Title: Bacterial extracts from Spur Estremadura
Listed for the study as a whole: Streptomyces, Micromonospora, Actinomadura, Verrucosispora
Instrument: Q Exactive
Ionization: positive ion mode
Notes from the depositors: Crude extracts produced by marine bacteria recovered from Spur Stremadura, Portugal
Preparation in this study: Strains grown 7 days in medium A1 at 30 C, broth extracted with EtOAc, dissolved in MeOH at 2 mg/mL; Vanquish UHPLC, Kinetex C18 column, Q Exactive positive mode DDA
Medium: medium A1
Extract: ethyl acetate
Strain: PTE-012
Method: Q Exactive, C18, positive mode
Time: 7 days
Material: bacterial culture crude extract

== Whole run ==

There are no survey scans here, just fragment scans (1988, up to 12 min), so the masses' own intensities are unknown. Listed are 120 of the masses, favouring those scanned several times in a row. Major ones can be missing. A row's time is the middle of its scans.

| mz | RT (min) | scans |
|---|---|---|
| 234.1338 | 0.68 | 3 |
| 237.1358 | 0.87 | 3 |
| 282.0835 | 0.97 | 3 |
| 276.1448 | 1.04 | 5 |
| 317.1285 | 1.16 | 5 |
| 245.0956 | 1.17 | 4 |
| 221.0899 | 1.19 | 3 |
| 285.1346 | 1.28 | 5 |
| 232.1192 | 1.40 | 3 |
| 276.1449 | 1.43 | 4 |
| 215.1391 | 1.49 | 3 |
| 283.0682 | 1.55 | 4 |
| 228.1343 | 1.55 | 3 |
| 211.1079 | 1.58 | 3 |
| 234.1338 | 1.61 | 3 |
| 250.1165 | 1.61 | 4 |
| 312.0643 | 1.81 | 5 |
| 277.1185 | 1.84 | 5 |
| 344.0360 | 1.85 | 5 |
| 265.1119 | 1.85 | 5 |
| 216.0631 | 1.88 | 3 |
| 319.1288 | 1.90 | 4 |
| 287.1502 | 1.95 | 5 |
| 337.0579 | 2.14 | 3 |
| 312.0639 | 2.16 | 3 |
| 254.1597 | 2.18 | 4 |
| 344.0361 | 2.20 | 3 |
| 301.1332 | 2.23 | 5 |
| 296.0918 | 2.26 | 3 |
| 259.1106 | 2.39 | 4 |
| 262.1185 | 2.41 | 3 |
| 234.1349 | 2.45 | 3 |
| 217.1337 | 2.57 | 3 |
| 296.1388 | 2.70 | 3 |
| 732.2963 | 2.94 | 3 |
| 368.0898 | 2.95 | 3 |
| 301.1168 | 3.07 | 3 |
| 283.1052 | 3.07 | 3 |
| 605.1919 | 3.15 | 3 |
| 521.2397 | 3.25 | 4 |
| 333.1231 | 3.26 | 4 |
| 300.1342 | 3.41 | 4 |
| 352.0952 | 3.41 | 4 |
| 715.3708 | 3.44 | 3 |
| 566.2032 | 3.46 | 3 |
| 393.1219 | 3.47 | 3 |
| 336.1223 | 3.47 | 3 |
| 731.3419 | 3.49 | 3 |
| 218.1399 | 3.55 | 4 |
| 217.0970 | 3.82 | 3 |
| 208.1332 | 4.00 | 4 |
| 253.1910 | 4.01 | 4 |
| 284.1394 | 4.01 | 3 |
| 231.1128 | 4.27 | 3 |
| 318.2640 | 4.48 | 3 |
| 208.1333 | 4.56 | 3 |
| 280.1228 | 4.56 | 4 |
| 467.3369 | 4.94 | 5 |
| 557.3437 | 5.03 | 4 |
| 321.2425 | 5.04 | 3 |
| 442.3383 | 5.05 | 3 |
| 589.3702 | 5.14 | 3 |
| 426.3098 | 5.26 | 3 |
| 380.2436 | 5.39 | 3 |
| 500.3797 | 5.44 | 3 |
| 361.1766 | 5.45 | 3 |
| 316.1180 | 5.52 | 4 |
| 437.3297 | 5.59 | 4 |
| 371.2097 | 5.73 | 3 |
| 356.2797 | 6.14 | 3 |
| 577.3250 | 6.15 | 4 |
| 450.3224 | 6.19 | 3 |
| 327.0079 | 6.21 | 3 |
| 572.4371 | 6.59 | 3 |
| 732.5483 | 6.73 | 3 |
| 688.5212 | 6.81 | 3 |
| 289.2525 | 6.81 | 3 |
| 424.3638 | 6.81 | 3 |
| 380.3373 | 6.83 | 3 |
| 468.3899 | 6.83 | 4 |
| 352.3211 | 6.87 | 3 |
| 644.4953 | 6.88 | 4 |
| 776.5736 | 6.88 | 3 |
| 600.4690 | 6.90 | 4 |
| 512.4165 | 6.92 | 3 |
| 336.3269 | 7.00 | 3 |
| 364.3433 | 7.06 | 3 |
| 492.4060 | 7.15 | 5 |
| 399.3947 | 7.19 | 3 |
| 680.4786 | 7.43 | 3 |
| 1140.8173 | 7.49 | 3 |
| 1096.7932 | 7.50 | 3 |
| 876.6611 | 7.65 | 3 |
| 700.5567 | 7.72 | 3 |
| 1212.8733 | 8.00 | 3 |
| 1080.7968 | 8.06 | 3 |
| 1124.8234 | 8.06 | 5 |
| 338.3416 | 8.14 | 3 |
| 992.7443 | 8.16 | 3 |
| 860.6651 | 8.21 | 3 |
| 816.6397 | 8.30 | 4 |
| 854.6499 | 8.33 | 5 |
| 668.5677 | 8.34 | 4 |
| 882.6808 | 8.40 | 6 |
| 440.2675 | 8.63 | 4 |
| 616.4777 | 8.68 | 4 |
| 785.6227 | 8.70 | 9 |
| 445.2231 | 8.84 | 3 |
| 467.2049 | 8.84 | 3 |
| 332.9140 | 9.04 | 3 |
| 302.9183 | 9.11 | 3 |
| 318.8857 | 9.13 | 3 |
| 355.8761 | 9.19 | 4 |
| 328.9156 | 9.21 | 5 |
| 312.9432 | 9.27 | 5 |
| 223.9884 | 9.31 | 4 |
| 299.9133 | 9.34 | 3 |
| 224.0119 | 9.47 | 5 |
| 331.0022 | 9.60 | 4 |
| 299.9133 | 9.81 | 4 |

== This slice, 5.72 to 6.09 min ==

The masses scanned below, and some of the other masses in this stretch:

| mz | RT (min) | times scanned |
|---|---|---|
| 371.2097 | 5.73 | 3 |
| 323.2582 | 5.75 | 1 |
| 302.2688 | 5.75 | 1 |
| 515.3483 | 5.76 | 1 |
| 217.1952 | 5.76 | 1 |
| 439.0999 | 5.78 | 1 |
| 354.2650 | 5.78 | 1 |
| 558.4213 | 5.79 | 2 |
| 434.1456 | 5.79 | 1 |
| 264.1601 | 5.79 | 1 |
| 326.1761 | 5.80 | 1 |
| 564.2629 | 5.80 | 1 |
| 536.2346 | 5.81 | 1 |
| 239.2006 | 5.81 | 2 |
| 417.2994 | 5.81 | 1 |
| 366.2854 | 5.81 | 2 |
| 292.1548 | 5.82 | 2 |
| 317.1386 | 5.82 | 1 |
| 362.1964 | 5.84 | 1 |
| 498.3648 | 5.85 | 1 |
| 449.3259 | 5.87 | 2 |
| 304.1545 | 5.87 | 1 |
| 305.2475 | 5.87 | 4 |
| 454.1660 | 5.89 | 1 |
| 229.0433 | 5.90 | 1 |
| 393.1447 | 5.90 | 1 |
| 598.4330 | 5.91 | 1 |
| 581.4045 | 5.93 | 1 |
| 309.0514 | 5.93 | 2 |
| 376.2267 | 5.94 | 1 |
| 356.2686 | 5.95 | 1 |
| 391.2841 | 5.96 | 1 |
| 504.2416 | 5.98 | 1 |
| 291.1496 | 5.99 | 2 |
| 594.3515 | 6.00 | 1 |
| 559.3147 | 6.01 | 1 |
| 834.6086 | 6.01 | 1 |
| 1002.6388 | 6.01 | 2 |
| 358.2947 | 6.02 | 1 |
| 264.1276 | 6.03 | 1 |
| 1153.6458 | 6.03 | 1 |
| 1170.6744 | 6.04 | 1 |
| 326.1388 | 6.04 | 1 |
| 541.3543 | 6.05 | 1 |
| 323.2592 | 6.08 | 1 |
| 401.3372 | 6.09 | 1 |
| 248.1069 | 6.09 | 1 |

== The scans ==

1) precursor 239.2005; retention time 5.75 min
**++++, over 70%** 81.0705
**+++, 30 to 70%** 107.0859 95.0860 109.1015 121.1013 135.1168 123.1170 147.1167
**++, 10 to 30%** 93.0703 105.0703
The ion is C15H27O2+.
Annotated peaks: 135.1168: C10H15+; 123.1170: C9H15+; 121.1013: C9H13+; 109.1015: C8H13+; 107.0859: C8H11+; 105.0703: C8H9+; 95.0860: C7H11+; 93.0703: C7H9+; 81.0705: C6H9+

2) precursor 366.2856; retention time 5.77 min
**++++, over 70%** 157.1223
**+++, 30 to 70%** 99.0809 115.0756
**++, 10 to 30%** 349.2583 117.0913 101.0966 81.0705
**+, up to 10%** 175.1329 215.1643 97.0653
Likely formula C18H36O6 ([M+NH4]+, ion C18H40NO6+).
Annotated peaks: 349.2583: C18H37O6+; 175.1329: C9H19O3+; 157.1223: C9H17O2+; 117.0913: C6H13O2+; 115.0756: C6H11O2+; 101.0966: C6H13O+; 99.0809: C6H11O+; 97.0653: C6H9O+; 81.0705: C6H9+
Candidates for C18H36O6 [M+NH4]+, with the chance of each: C=CCOCC(C)OCC(C)OCC(C)OCC(C)OCC(C)O 17%; CC1COC(C)COC(C)COC(C)COC(C)COC(C)CO1 11%; 1,5,9,13,17,21-hexaoxacyclotetracosane, C1COCCCOCCCOCCCOCCCOCCCOC1 7%; C=CCOC(C)COC(C)COC(C)COC(C)COC(C)CO 4%; none of these 61%

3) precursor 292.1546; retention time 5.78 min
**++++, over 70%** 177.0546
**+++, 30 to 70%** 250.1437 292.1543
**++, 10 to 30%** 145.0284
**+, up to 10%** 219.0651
The ion is C16H22NO4+.
Annotated peaks: 292.1543: C16H22NO4+ precursor; 250.1437: C14H20NO3+; 219.0651: C12H11O4+; 177.0546: C10H9O3+; 145.0284: C9H5O2+

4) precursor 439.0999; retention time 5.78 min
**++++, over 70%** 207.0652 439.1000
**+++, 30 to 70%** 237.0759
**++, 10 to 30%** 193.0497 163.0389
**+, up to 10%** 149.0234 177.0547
Tentatively COC(=O)c1ccc(C(=O)OCCOC(=O)c2ccc(C(=O)OCCO)cc2)cc1 (C21H20O9, [M+Na]+).
Annotated peaks: 439.1000: C21H20NaO9+ precursor; 237.0759: C12H13O5+; 207.0652: C11H11O4+; 193.0497: C10H9O4+; 163.0389: C9H7O3+; 149.0234: C8H5O3+
Candidates for C21H20O9 [M+Na]+, with the chance of each: COC(=O)c1ccc(C(=O)OCCOC(=O)c2ccc(C(=O)OCCO)cc2)cc1 51%; COC(=O)c1ccccc1C(=O)OCCOC(=O)c1ccccc1C(=O)OCCO (in silico) 3%; none of these 46%

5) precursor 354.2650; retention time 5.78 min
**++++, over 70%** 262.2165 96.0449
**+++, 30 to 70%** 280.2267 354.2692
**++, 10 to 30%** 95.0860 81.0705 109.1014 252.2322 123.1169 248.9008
Ion formula probably C20H36NO4+.
Annotated peaks: 280.2267: C17H30NO2+; 262.2165: C17H28NO+; 252.2322: C16H30NO+; 123.1169: C9H15+; 109.1014: C8H13+; 96.0449: C5H6NO+; 95.0860: C7H11+; 81.0705: C6H9+

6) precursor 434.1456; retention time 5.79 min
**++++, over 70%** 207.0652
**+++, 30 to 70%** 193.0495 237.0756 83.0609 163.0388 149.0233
Elutes with scan 4, and the two masses fit one molecule, C21H20O9, as [M+Na]+ there and [M+NH4]+ here. So this ion is probably C21H24NO9+.
Annotated peaks: 237.0756: C12H13O5+; 207.0652: C11H11O4+; 193.0495: C10H9O4+; 163.0388: C9H7O3+; 149.0233: C8H5O3+
Candidates for C21H20O9 [M+NH4]+, with the chance of each: COC(=O)c1ccc(C(=O)OCCOC(=O)c2ccc(C(=O)OCCO)cc2)cc1 18%; none of these 82%

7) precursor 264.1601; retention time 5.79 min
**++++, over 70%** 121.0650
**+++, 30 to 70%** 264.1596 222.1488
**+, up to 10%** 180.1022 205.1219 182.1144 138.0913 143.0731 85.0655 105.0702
Likely formula C15H21NO3 ([M+H]+, ion C15H22NO3+).
Annotated peaks: 264.1596: C15H22NO3+ precursor; 222.1488: C13H20NO2+; 205.1219: C13H17O2+; 180.1022: C10H14NO2+; 138.0913: C8H12NO+; 121.0650: C8H9O+

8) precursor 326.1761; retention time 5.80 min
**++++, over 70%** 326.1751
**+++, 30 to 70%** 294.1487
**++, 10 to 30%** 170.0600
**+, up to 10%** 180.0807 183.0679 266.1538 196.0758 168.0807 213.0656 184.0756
Likely formula C20H23NO3 ([M+H]+, ion C20H24NO3+).
Annotated peaks: 326.1751: C20H24NO3+ precursor; 294.1487: C19H20NO2+; 266.1538: C18H20NO+; 196.0758: C13H10NO+; 184.0756: C12H10NO+; 183.0679: C12H9NO+•; 180.0807: C13H10N+; 170.0600: C11H8NO+; 168.0807: C12H10N+

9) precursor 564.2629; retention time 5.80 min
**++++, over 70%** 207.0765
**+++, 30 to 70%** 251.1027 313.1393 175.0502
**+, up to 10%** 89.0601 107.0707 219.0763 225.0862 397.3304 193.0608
Fragments with one fitting formula: 107.0707 C4H11O3+, 89.0601 C4H9O2+. No confident formula. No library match.

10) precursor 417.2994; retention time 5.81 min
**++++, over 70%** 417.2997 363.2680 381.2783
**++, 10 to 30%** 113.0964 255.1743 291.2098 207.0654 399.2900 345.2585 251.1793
The ion is C26H41O4+. Likely class: Steroids and steroid derivatives.
Annotated peaks: 417.2997: C26H41O4+ precursor; 399.2900: C26H39O3+; 381.2783: C26H37O2+; 363.2680: C26H35O+; 345.2585: C26H33+; 255.1743: C18H23O+; 207.0654: C11H11O4+; 113.0964: C7H13O+

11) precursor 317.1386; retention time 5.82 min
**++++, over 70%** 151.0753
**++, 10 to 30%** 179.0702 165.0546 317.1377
1,2-bis(3,4-dimethoxyphenyl)ethanone, C18H20O5, [M+H]+, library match (level 2). SMILES COc1ccc(CC(=O)c2ccc(OC)c(OC)c2)cc1OC. Compound class: Phenylpropanoids and polyketides > Stilbenes.
Annotated peaks: 317.1377: C18H21O5+ precursor; 179.0702: C10H11O3+; 165.0546: C9H9O3+ (piece *C(=O)c1ccc(OC)c(OC)c1); 151.0753: C9H11O2+ (piece *Cc1ccc(OC)c(OC)c1)

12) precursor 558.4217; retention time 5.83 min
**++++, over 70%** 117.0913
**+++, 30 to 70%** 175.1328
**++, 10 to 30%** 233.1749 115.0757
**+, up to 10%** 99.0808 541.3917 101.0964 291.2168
Tentatively PPG (9), CC(O)COC(C)COC(C)COC(C)COC(C)COC(C)COC(C)COC(C)COC(C)CO (C27H56O10, [M+NH4]+). Likely class: Organooxygen compounds.
Annotated peaks: 541.3917: C27H57O10+; 233.1749: C12H25O4+; 175.1328: C9H19O3+; 117.0913: C6H13O2+; 115.0757: C6H11O2+; 101.0964: C6H13O+; 99.0808: C6H11O+
Candidates for C27H56O10 [M+NH4]+, with the chance of each: PPG (9), CC(O)COC(C)COC(C)COC(C)COC(C)COC(C)COC(C)COC(C)COC(C)CO 67%; none of these 33%

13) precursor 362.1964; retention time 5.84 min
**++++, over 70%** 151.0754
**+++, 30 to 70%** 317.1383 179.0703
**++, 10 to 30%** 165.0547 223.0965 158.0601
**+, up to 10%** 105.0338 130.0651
The ion is C20H28NO5+.
Annotated peaks: 317.1383: C18H21O5+; 223.0965: C12H15O4+; 179.0703: C10H11O3+; 165.0547: C9H9O3+; 158.0601: C10H8NO+; 151.0754: C9H11O2+; 105.0338: C7H5O+

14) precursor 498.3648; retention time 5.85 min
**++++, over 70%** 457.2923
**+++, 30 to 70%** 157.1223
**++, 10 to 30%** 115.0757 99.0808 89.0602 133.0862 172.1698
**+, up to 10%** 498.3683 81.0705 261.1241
Fragments with one fitting formula: 115.0757 C6H11O2+, 99.0808 C6H11O+, 89.0602 C4H9O2+, 81.0705 C6H9+. No confident formula. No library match.

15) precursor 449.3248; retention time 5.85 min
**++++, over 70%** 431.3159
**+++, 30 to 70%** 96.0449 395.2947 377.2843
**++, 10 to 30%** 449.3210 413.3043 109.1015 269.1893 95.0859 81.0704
The ion is C27H45O5+.
Annotated peaks: 431.3159: C27H43O4+; 413.3043: C27H41O3+; 395.2947: C27H39O2+; 377.2843: C27H37O+; 109.1015: C8H13+; 95.0859: C7H11+; 81.0704: C6H9+

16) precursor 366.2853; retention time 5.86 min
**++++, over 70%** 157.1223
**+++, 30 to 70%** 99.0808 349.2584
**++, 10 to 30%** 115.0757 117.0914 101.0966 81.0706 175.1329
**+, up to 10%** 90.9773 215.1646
Likely formula C18H36O6 ([M+NH4]+, ion C18H40NO6+).
Annotated peaks: 349.2584: C18H37O6+; 175.1329: C9H19O3+; 157.1223: C9H17O2+; 117.0914: C6H13O2+; 115.0757: C6H11O2+; 101.0966: C6H13O+; 99.0808: C6H11O+; 81.0706: C6H9+
Candidates for C18H36O6 [M+NH4]+, with the chance of each: C=CCOCC(C)OCC(C)OCC(C)OCC(C)OCC(C)O 17%; CC1COC(C)COC(C)COC(C)COC(C)COC(C)CO1 11%; 1,5,9,13,17,21-hexaoxacyclotetracosane, C1COCCCOCCCOCCCOCCCOCCCOC1 7%; C=CCOC(C)COC(C)COC(C)COC(C)COC(C)CO 4%; none of these 61%

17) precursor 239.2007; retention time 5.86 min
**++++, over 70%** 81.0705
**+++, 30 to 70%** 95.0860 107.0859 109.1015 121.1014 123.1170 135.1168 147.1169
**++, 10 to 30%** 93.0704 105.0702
The ion is C15H27O2+.
Annotated peaks: 135.1168: C10H15+; 123.1170: C9H15+; 121.1014: C9H13+; 109.1015: C8H13+; 107.0859: C8H11+; 105.0702: C8H9+; 95.0860: C7H11+; 93.0704: C7H9+; 81.0705: C6H9+

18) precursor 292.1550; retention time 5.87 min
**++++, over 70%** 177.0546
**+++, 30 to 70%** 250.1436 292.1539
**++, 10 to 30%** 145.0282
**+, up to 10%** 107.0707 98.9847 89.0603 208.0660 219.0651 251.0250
Tentatively COc1cc(C=CC(=O)NCC(C)C)ccc1OC(C)=O (C16H21NO4, [M+H]+).
Annotated peaks: 292.1539: C16H22NO4+ precursor; 250.1436: C14H20NO3+; 219.0651: C12H11O4+; 177.0546: C10H9O3+; 145.0282: C9H5O2+; 107.0707: C4H11O3+
Candidates for C16H21NO4 [M+H]+, with the chance of each: COc1cc(C=CC(=O)NCC(C)C)ccc1OC(C)=O 56%; CCN(CC)C(=O)C=Cc1ccc(OC(C)=O)c(OC)c1 7%; none of these 37%

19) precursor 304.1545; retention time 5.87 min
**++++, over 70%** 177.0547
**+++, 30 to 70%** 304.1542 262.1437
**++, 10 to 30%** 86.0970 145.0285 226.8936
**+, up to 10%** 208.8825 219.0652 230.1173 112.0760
Likely COc1cc(C=CC(=O)N2CCCCC2)ccc1OC(C)=O (C17H21NO4, [M+H]+). Likely class: Cinnamic acids and derivatives.
Annotated peaks: 304.1542: C17H22NO4+ precursor; 262.1437: C15H20NO3+; 230.1173: C14H16NO2+; 219.0652: C12H11O4+ (piece *C(=O)C=Cc1ccc(OC(C)=O)c(OC)c1); 177.0547: C10H9O3+ feruloyl acylium; 145.0285: C9H5O2+; 112.0760: C6H10NO+ (piece *C(=O)N1CCCCC1); 86.0970: C5H12N+ (piece *N1CCCCC1)
Candidates for C17H21NO4 [M+H]+, with the chance of each: COc1cc(C=CC(=O)N2CCCCC2)ccc1OC(C)=O 80%; none of these 20%

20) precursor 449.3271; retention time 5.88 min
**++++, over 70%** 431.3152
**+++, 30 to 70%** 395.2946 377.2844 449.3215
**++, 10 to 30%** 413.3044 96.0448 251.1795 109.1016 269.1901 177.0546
The ion is C27H45O5+. Likely class: Steroids and steroid derivatives.
Annotated peaks: 449.3215: C27H45O5+ precursor; 431.3152: C27H43O4+; 413.3044: C27H41O3+; 395.2946: C27H39O2+; 377.2844: C27H37O+; 177.0546: C10H9O3+; 109.1016: C8H13+

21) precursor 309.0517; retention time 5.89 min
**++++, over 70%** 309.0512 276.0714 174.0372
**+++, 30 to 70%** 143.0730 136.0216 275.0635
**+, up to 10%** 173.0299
Likely formula C17H12N2S2 ([M+H]+, ion C17H13N2S2+).
Annotated peaks: 309.0512: C17H13N2S2+ precursor; 276.0714: C17H12N2S+•; 275.0635: C17H11N2S+; 174.0372: C10H8NS+; 143.0730: C10H9N+•; 136.0216: C7H6NS+

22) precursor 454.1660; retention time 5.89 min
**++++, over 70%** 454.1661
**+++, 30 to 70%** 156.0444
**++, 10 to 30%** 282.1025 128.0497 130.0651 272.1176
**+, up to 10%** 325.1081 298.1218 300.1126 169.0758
[M+H]+ of C29H19N5O; a weak lead is O=C(NC1c2ccccc2-c2c(-c3nc4ccncc4[nH]3)cccc21)c1cccc2cnccc12 or something close to it.
Annotated peaks: 454.1661: C29H20N5O+ precursor; 325.1081: C20H13N4O+; 300.1126: C19H14N3O+; 298.1218: C21H16NO+; 282.1025: C19H12N3+; 272.1176: C18H14N3+; 169.0758: C11H9N2+; 156.0444: C10H6NO+; 130.0651: C9H8N+; 128.0497: C9H6N+

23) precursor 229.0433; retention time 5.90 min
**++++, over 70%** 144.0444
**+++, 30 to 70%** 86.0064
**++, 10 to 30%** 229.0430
Likely Indothiazinone, O=C(c1nccs1)c1c[nH]c2ccccc12 (C12H8N2OS, [M+H]+). Likely class: Indoles and derivatives.
Annotated peaks: 229.0430: C12H9N2OS+ precursor; 144.0444: C9H6NO+ (piece *C(=O)c1c[nH]c2ccccc12); 86.0064: C3H4NS+
Candidates for C12H8N2OS [M+H]+, with the chance of each: Indothiazinone, O=C(c1nccs1)c1c[nH]c2ccccc12 80%; none of these 20%

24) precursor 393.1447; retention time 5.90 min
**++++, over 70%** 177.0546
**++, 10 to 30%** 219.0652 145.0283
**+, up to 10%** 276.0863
Ion formula probably C22H21N2O5+.
Annotated peaks: 276.0863: C14H14NO5+; 219.0652: C12H11O4+; 177.0546: C10H9O3+; 145.0283: C9H5O2+
Candidates for C22H22N2O6 [M+H-H2O]+, with the chance of each: COc1ccc2[nH]c(C(=O)O)c(CCNC(=O)C=Cc3ccc(O)c(OC)c3)c2c1 12%; none of these 88%

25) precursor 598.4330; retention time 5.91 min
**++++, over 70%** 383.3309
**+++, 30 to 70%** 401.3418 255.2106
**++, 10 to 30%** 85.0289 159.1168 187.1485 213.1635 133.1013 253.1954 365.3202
Likely formula C33H56O8 ([M+NH4]+, ion C33H60NO8+). Likely class: Steroids and steroid derivatives.
Annotated peaks: 401.3418: C27H45O2+; 255.2106: C19H27+; 253.1954: C19H25+; 213.1635: C16H21+; 187.1485: C14H19+; 159.1168: C12H15+; 133.1013: C10H13+; 85.0289: C4H5O2+

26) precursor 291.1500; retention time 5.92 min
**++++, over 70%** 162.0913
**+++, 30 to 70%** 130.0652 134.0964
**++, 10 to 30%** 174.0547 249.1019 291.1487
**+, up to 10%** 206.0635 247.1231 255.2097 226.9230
The ion is C19H19N2O+.
Annotated peaks: 291.1487: C19H19N2O+ precursor; 249.1019: C16H13N2O+; 247.1231: C17H15N2+; 162.0913: C10H12NO+; 134.0964: C9H12N+; 130.0652: C9H8N+

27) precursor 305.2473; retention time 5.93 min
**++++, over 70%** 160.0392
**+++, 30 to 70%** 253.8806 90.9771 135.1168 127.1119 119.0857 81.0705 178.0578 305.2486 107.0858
The ion is C20H33O2+.
Annotated peaks: 305.2486: C20H33O2+ precursor; 135.1168: C10H15+; 127.1119: C8H15O+; 119.0857: C9H11+; 107.0858: C8H11+; 81.0705: C6H9+

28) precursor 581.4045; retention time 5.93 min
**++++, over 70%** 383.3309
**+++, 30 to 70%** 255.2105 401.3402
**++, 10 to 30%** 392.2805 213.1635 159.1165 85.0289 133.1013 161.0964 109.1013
Elutes with scan 25, and the two masses fit one molecule, C33H56O8, as [M+NH4]+ there and [M+H]+ here. So this ion is probably C33H57O8+.
Annotated peaks: 401.3402: C27H45O2+; 383.3309: C27H43O+; 255.2105: C19H27+; 213.1635: C16H21+; 161.0964: C11H13O+; 159.1165: C12H15+; 133.1013: C10H13+; 109.1013: C8H13+; 85.0289: C4H5O2+

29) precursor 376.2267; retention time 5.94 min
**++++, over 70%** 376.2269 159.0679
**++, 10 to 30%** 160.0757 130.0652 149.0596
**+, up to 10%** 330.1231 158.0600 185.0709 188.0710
Likely formula C25H29NO2 ([M+H]+, ion C25H30NO2+).
Annotated peaks: 376.2269: C25H30NO2+ precursor; 188.0710: C11H10NO2+; 160.0757: C10H10NO+; 159.0679: C10H9NO+•; 158.0600: C10H8NO+; 149.0596: C9H9O2+; 130.0652: C9H8N+

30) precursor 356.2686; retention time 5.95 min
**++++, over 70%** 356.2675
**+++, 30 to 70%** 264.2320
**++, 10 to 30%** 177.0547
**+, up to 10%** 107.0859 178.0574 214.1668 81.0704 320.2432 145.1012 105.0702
Fragments with one fitting formula: 145.1012 C11H13+, 107.0859 C8H11+, 105.0702 C8H9+, 81.0704 C6H9+. No confident formula. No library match.

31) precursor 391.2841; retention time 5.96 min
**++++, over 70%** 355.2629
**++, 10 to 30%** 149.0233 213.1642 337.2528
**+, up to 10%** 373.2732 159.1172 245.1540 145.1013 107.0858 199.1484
Neutral formula C24H40O5 ([M+H-H2O]+); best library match cholic acid, SMILES CC(CCC(=O)O)C1CCC2C3C(O)CC4CC(O)CCC4(C)C3CC(O)C12C. Belongs to Lipids and lipid-like molecules > Steroids and steroid derivatives.
Annotated peaks: 373.2732: C24H37O3+; 355.2629: C24H35O2+; 337.2528: C24H33O+; 245.1540: C16H21O2+; 213.1642: C16H21+; 199.1484: C15H19+; 159.1172: C12H15+; 149.0233: C8H5O3+; 145.1013: C11H13+; 107.0858: C8H11+

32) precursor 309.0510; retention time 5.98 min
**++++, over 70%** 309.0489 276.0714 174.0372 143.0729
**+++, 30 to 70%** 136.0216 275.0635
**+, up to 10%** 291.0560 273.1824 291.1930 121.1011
Neutral losses: H2S to 275.0635. Tentative formulas, best first: C17H13N2S2+, score 0.24. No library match.

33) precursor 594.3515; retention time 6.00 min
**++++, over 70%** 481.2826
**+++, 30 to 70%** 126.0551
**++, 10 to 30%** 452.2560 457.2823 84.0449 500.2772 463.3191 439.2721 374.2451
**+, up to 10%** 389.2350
Fragments with one fitting formula: 84.0449 C4H6NO+. No confident formula. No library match.

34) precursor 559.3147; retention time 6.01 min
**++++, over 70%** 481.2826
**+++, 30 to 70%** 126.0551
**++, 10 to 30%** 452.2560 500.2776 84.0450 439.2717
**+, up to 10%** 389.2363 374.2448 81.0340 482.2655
Fragments with one fitting formula: 84.0450 C4H6NO+, 81.0340 C5H5O+. Often a marker: 84.0450 (glutamate or glutamine fragment); isomers are possible. No confident formula. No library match.

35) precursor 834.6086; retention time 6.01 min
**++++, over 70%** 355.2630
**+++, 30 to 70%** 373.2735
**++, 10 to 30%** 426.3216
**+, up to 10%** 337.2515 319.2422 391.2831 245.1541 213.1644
Appears at about the same time as scan 31, and the two masses fit one molecule, C24H40O5, as [M+H-H2O]+ there and [2M+NH4]+ here. The ion is then C48H84NO10+.
Annotated peaks: 426.3216: C24H44NO5+; 373.2735: C24H37O3+; 355.2630: C24H35O2+; 337.2515: C24H33O+; 319.2422: C24H31+

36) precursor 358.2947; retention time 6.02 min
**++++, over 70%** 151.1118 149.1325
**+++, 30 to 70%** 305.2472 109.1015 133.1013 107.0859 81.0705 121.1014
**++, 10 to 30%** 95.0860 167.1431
The ion is C20H40NO4+.
Annotated peaks: 305.2472: C20H33O2+; 167.1431: C11H19O+; 151.1118: C10H15O+; 149.1325: C11H17+; 133.1013: C10H13+; 121.1014: C9H13+; 109.1015: C8H13+; 107.0859: C8H11+; 95.0860: C7H11+; 81.0705: C6H9+

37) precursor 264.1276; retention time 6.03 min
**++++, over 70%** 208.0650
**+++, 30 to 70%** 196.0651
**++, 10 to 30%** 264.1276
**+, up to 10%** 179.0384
Likely formula C12H17N5S ([M+H]+, ion C12H18N5S+). Likely class: Imidazopyrimidines.
Annotated peaks: 264.1276: C12H18N5S+ precursor; 208.0650: C8H10N5S+; 196.0651: C7H10N5S+
Candidates for C12H17N5S [M+H]+, with the chance of each: CSc1nc(NCC=C(C)C)c2ncn(C)c2n1 50%; CSc1nc(NCC=C(C)C)c2c(ncn2C)n1 9%; CSc1nc(NCC=C(C)C)c2n[nH]c(C)c2n1 3%; none of these 38%

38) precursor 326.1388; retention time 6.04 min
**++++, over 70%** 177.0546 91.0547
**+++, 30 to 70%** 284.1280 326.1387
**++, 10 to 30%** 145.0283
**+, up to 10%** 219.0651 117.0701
The ion is C19H20NO4+.
Annotated peaks: 326.1387: C19H20NO4+ precursor; 284.1280: C17H18NO3+; 219.0651: C12H11O4+; 177.0546: C10H9O3+; 145.0283: C9H5O2+; 117.0701: C9H9+; 91.0547: C7H7+
Candidates for C19H19NO4 [M+H]+, with the chance of each: COc1ccc(C=CC(=O)Nc2cccc(C)c2)cc1OC(C)=O 12%; none of these 88%

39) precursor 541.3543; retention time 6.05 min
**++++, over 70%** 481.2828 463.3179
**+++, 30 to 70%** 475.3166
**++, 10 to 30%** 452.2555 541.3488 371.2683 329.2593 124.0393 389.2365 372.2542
No confident formula. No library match.

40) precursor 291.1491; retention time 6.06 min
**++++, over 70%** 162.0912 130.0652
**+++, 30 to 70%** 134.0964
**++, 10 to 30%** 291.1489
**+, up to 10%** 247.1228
The ion is C19H19N2O+.
Annotated peaks: 291.1489: C19H19N2O+ precursor; 247.1228: C17H15N2+; 162.0912: C10H12NO+; 134.0964: C9H12N+; 130.0652: C9H8N+

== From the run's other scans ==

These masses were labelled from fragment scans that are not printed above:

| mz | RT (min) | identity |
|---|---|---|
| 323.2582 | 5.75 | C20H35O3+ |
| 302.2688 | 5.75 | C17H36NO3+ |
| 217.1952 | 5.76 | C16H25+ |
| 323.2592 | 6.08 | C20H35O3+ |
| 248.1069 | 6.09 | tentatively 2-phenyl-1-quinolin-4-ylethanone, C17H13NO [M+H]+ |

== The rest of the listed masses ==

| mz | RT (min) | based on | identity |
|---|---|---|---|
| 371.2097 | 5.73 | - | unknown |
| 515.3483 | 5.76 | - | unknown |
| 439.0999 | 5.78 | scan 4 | tentatively COC(=O)c1ccc(C(=O)OCCOC(=O)c2ccc(C(=O)OCCO)cc2)cc1, C21H20O9 [M+Na]+, usually a lab contaminant |
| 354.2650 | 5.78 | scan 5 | tentatively C20H36NO4+ |
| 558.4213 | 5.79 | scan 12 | tentatively PPG (9), C27H56O10 [M+NH4]+, usually a lab contaminant |
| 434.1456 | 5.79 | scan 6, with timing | probably [M+NH4]+ of the molecule that gives 439.0999 (C21H20O9), usually a lab contaminant |
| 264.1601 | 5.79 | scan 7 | probably C15H21NO3 [M+H]+ |
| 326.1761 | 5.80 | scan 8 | probably C20H23NO3 [M+H]+ |
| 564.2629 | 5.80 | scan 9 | unknown |
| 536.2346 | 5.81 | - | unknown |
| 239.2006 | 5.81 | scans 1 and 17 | C15H27O2+ |
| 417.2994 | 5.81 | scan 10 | C26H41O4+ |
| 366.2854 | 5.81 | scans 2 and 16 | probably C18H36O6 [M+NH4]+ |
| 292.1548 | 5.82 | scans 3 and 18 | tentatively COc1cc(C=CC(=O)NCC(C)C)ccc1OC(C)=O, C16H21NO4 [M+H]+ |
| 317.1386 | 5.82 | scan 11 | putatively 1,2-bis(3,4-dimethoxyphenyl)ethanone, C18H20O5 [M+H]+ |
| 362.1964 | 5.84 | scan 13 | C20H28NO5+ |
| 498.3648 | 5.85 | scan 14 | unknown |
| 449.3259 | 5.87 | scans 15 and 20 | C27H45O5+ |
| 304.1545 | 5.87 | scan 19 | likely COc1cc(C=CC(=O)N2CCCCC2)ccc1OC(C)=O, C17H21NO4 [M+H]+ |
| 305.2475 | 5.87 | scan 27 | C20H33O2+ |
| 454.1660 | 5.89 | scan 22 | tentatively O=C(NC1c2ccccc2-c2c(-c3nc4ccncc4[nH]3)cccc21)c1cccc2cnccc12 or an isomer, C29H19N5O [M+H]+ |
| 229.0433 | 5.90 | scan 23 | likely Indothiazinone, C12H8N2OS [M+H]+ |
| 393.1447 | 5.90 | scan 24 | tentatively C22H21N2O5+ |
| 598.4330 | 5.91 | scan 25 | probably C33H56O8 [M+NH4]+ |
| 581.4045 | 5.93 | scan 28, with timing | probably [M+H]+ of the molecule that gives 598.4330 (C33H56O8) |
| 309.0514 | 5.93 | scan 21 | probably C17H12N2S2 [M+H]+ |
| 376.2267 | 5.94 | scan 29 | probably C25H29NO2 [M+H]+ |
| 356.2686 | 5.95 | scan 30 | unknown |
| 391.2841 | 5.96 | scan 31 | putatively cholic acid, C24H40O5 [M+H-H2O]+ |
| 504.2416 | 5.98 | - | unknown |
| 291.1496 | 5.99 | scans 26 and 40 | C19H19N2O+ |
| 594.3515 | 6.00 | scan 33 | unknown |
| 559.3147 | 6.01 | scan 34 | unknown |
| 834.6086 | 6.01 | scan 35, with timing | probably [2M+NH4]+ of the molecule that gives 391.2841 (putatively cholic acid) |
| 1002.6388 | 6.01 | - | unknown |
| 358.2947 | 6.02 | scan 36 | C20H40NO4+ |
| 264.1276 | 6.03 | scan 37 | probably C12H17N5S [M+H]+ |
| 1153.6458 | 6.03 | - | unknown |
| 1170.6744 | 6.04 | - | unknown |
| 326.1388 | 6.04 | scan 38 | C19H20NO4+ |
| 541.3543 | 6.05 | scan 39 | unknown |
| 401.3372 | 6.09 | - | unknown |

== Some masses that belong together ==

- At 5.78 min, 2 masses probably come from one molecule, tentatively COC(=O)c1ccc(C(=O)OCCOC(=O)c2ccc(C(=O)OCCO)cc2)cc1 (C21H20O9), usually a lab contaminant: 439.0999 [M+Na]+ and 434.1456 [M+NH4]+.
- At 5.91 min, 2 masses probably come from one molecule, C33H56O8: 598.4330 [M+NH4]+ and 581.4045 [M+H]+.
- At 5.96 min, 2 masses probably come from one molecule, putatively cholic acid (C24H40O5): 391.2841 [M+H-H2O]+ and 834.6086 [2M+NH4]+.